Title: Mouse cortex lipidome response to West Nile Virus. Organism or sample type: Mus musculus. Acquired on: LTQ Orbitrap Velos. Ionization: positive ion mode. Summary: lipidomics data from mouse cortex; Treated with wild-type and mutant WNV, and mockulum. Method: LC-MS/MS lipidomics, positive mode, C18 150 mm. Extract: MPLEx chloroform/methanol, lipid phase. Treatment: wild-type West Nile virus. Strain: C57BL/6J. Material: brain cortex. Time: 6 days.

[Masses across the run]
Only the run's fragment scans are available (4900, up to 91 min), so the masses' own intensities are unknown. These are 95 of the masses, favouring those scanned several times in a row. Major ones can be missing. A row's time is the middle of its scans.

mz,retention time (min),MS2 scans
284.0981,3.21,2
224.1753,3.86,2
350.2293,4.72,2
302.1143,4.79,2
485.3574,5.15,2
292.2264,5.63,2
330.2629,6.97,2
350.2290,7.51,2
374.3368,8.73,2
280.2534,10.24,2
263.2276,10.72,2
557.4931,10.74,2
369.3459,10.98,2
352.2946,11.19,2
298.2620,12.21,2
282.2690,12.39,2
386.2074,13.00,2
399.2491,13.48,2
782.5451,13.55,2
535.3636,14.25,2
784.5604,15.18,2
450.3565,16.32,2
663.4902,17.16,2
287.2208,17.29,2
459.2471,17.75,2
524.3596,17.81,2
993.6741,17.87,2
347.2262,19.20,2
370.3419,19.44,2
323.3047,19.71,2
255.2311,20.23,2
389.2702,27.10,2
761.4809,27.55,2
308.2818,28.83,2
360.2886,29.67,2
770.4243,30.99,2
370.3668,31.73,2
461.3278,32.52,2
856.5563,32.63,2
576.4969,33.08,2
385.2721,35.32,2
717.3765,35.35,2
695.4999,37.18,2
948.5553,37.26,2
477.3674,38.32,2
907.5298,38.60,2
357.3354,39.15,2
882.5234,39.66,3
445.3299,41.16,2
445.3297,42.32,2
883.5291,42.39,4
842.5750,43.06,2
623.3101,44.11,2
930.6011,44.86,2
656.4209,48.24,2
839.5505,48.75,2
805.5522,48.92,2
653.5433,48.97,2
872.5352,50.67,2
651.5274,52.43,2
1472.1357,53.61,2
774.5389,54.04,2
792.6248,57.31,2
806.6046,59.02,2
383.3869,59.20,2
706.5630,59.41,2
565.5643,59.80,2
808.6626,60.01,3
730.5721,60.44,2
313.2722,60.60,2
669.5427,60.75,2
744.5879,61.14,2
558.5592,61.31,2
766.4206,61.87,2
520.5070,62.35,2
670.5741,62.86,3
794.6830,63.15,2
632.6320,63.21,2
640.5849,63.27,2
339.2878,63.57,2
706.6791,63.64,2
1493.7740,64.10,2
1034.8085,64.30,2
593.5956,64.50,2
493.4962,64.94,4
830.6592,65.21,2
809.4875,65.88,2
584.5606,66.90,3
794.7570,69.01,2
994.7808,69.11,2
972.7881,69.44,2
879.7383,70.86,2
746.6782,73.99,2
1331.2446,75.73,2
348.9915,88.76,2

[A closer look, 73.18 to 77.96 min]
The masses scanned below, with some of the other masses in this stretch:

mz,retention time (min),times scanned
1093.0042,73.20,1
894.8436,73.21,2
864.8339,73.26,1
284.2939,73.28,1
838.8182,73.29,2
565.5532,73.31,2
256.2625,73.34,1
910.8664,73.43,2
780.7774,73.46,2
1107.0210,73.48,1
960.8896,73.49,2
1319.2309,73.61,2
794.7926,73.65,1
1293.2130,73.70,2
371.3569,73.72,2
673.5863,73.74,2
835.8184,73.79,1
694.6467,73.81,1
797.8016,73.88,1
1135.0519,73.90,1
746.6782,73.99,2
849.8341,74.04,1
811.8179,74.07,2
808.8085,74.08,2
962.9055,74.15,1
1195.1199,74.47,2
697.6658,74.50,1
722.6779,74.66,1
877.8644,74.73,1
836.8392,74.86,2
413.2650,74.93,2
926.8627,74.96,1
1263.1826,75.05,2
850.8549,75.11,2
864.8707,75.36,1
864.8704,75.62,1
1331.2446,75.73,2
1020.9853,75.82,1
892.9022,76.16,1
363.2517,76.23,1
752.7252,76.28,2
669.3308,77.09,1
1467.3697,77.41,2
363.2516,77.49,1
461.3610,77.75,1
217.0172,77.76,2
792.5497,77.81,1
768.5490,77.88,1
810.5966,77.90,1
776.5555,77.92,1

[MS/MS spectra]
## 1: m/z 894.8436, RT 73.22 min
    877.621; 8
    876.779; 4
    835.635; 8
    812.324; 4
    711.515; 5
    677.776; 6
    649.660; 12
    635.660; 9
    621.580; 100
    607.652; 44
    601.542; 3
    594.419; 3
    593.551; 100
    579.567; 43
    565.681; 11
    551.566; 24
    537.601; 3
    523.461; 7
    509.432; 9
Ion C56H112NO6+, likely [M+NH4]+ of C56H108O6; structure open. (p = 0.81). Class: Glycerolipids.
Peaks: 621.580 = C40H77O4+; 593.551 = C38H73O4+

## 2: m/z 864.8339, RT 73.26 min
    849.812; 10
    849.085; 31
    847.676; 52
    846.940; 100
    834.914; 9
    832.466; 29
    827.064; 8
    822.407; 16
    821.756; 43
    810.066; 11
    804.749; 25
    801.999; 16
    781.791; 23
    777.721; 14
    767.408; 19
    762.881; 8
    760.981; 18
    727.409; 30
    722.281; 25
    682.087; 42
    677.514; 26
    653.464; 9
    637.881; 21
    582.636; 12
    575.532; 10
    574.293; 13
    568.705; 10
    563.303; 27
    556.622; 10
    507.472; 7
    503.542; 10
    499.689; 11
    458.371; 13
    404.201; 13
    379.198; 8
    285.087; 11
Tentative composition C55H110NO5+. A better scan would help confirm this.

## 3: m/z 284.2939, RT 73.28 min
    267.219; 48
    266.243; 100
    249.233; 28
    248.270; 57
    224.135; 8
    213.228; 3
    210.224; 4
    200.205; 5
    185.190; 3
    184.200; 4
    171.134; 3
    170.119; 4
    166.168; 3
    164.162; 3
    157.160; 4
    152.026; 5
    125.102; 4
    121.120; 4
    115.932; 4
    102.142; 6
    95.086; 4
Tentative composition C18H38NO+.

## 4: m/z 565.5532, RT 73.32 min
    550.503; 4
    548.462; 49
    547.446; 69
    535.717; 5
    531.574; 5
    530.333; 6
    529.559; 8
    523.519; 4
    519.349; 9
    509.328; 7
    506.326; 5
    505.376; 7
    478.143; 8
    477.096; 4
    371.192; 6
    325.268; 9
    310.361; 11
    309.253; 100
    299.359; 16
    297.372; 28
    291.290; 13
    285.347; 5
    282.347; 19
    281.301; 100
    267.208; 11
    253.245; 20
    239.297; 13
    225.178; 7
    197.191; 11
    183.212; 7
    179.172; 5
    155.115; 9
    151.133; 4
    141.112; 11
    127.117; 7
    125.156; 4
Tentative composition C37H73O3+. A better scan would help confirm this. Some main peaks are unassigned, so the spectrum may be mixed.

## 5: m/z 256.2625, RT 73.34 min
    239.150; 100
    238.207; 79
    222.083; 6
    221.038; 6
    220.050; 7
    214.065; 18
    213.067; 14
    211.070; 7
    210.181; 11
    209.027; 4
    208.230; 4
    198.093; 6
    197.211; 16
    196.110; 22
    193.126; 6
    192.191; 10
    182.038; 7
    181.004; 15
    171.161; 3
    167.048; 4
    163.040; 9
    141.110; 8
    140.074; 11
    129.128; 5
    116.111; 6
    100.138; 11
Tentative composition C16H34NO+. Some main peaks are unassigned, so the spectrum may be mixed.

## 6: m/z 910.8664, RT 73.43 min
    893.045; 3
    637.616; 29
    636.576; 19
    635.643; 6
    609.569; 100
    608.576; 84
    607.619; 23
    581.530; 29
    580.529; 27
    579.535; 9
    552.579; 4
Tentative composition C57H114NO6+. What was isolated is the M+2 isotope of that ion. (p = 0.85)

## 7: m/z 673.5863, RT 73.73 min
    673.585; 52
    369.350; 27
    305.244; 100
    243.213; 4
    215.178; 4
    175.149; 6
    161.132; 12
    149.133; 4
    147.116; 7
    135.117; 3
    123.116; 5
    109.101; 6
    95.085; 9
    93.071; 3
Ion C45H78NaO2+, likely [M+Na]+ of C45H78O2; structure open. (p = 0.93).
Peaks: 673.585 = C45H78NaO2+ precursor; 305.244 = C18H34NaO2+; 175.149 = C13H19+; 161.132 = C12H17+; 149.133 = C11H17+; 147.116 = C11H15+; 123.116 = C9H15+; 109.101 = C8H13+; 95.085 = C7H11+

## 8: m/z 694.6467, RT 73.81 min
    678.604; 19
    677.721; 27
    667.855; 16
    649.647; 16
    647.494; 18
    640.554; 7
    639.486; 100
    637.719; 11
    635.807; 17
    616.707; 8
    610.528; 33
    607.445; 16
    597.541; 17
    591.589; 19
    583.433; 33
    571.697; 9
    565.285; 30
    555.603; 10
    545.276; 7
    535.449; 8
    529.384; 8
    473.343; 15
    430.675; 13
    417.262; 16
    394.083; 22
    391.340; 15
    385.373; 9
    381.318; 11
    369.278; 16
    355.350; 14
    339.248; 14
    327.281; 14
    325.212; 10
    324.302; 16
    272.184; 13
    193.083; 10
Tentative composition C47H84NO2+. A better scan would help confirm this.

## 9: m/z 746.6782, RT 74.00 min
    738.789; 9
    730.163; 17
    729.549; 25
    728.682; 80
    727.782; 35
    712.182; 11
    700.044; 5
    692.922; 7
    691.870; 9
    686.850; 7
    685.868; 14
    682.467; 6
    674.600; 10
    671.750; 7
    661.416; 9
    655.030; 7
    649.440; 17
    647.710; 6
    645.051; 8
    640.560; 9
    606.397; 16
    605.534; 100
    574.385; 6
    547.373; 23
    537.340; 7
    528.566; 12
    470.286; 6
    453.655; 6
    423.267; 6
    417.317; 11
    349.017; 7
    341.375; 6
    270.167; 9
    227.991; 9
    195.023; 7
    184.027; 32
Tentative composition C51H88NO2+. A better scan would help confirm this.

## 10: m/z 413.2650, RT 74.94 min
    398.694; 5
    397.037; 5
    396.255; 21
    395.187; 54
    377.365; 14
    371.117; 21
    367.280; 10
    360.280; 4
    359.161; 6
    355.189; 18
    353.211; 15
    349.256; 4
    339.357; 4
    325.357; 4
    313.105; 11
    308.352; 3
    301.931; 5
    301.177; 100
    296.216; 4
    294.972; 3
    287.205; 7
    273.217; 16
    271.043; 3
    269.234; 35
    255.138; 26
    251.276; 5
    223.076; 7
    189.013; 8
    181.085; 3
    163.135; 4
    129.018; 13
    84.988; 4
Tentative composition C24H38NaO4+.

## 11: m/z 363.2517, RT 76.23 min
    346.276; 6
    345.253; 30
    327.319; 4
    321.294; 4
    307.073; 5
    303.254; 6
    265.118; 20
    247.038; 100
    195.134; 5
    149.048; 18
Tentative composition C22H35O4+. Some main peaks are unassigned, so the spectrum may be mixed.

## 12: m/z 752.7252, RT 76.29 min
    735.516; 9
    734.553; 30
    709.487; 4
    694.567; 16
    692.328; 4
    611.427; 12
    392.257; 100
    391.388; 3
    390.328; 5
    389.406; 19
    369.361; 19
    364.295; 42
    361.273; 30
Tentative composition C51H94NO2+.

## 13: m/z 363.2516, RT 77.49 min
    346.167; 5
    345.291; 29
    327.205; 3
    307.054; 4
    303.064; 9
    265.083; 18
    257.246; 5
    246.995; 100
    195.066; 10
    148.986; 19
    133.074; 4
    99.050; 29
Tentative composition C22H35O4+. Some main peaks are unassigned, so the spectrum may be mixed.

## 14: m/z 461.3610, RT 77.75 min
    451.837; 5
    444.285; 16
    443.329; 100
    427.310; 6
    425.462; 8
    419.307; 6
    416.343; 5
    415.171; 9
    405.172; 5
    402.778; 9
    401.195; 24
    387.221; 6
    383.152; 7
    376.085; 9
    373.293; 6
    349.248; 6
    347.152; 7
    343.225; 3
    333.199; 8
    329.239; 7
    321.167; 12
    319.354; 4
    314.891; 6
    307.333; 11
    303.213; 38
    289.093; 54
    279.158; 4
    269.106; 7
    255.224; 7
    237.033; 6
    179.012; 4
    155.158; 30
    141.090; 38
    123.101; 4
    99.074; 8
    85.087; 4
Tentative composition C29H49O4+. A better scan would help confirm this. Some main peaks are unassigned, so the spectrum may be mixed.

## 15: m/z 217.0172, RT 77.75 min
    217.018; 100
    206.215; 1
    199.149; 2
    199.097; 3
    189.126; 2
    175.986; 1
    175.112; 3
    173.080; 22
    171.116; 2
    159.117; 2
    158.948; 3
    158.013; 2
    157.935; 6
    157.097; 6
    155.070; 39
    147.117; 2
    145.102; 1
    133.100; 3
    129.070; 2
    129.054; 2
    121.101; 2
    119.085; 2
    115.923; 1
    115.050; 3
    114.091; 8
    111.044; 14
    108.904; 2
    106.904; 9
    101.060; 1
Fragments with one fitting formula: 111.044 C6H7O2+.

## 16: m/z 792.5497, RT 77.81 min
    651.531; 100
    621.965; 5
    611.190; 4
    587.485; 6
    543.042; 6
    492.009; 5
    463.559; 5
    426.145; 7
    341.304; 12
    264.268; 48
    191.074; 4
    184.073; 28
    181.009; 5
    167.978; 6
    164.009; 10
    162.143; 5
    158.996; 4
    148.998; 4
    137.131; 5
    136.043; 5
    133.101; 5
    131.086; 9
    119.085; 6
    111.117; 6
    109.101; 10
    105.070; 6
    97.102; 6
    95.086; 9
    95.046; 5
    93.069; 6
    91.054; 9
The ion is C45H79NO8P+.

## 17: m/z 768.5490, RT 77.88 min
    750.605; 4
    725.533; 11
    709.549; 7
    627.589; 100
Tentative composition C43H79NO8P+. A better scan would help confirm this.

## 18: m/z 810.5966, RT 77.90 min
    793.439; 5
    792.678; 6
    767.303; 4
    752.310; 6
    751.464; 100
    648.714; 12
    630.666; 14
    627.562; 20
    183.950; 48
Tentative composition C46H85NO8P+. Some main peaks are unassigned, so the spectrum may be mixed.

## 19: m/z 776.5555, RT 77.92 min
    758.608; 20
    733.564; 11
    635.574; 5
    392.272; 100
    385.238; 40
The ion is C45H79NO7P+. (p = 0.94). Class: Glycerophospholipids. A better scan would help confirm this.
Peaks: 635.574 = C44H75O2+; 385.238 = C24H33O4+

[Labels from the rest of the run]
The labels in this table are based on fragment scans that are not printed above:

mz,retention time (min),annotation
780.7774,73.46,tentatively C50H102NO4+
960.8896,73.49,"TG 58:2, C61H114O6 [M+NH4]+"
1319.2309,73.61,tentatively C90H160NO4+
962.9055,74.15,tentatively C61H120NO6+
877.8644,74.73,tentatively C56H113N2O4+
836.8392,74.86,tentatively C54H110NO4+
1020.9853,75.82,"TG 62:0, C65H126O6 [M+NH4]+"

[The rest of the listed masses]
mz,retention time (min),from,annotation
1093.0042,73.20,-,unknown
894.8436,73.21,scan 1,probably C56H108O6 [M+NH4]+
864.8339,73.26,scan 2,tentatively C55H110NO5+
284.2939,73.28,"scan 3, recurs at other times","tentatively C18H38NO+ (perhaps background, or a peak's tail)"
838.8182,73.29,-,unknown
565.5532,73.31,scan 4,tentatively C37H73O3+ (the spectrum may be mixed)
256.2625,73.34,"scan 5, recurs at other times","tentatively C16H34NO+ (the spectrum may be mixed) (perhaps background, or a peak's tail)"
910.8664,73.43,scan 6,perhaps an isotope peak of C57H114NO6+
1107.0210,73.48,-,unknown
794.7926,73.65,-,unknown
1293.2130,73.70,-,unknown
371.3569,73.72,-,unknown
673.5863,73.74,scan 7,probably C45H78O2 [M+Na]+
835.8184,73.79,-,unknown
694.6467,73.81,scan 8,tentatively C47H84NO2+
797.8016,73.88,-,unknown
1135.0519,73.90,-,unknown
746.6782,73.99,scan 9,tentatively C51H88NO2+
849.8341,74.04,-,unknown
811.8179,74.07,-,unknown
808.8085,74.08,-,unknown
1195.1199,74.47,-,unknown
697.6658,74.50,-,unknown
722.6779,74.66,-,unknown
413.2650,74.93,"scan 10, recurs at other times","tentatively C24H38NaO4+ (perhaps background, or a peak's tail)"
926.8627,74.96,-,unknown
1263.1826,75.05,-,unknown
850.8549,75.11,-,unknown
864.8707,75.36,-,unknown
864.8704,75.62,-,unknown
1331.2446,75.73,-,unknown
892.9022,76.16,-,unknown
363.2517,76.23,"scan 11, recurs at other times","tentatively C22H35O4+ (the spectrum may be mixed) (perhaps background, or a peak's tail)"
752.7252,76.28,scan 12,tentatively C51H94NO2+
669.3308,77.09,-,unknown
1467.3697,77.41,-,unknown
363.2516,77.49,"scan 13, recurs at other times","tentatively C22H35O4+ (the spectrum may be mixed) (perhaps background, or a peak's tail)"
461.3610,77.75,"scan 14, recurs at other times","tentatively C29H49O4+ (the spectrum may be mixed) (perhaps background, or a peak's tail)"
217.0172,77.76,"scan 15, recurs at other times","unknown (perhaps background, or a peak's tail)"
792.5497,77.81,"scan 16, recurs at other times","probably C45H79NO8P+ (perhaps background, or a peak's tail)"
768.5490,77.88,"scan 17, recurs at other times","tentatively C43H79NO8P+ (perhaps background, or a peak's tail)"
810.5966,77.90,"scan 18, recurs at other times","tentatively C46H85NO8P+ (the spectrum may be mixed) (perhaps background, or a peak's tail)"
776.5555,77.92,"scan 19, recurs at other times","probably C45H79NO7P+ (perhaps background, or a peak's tail)"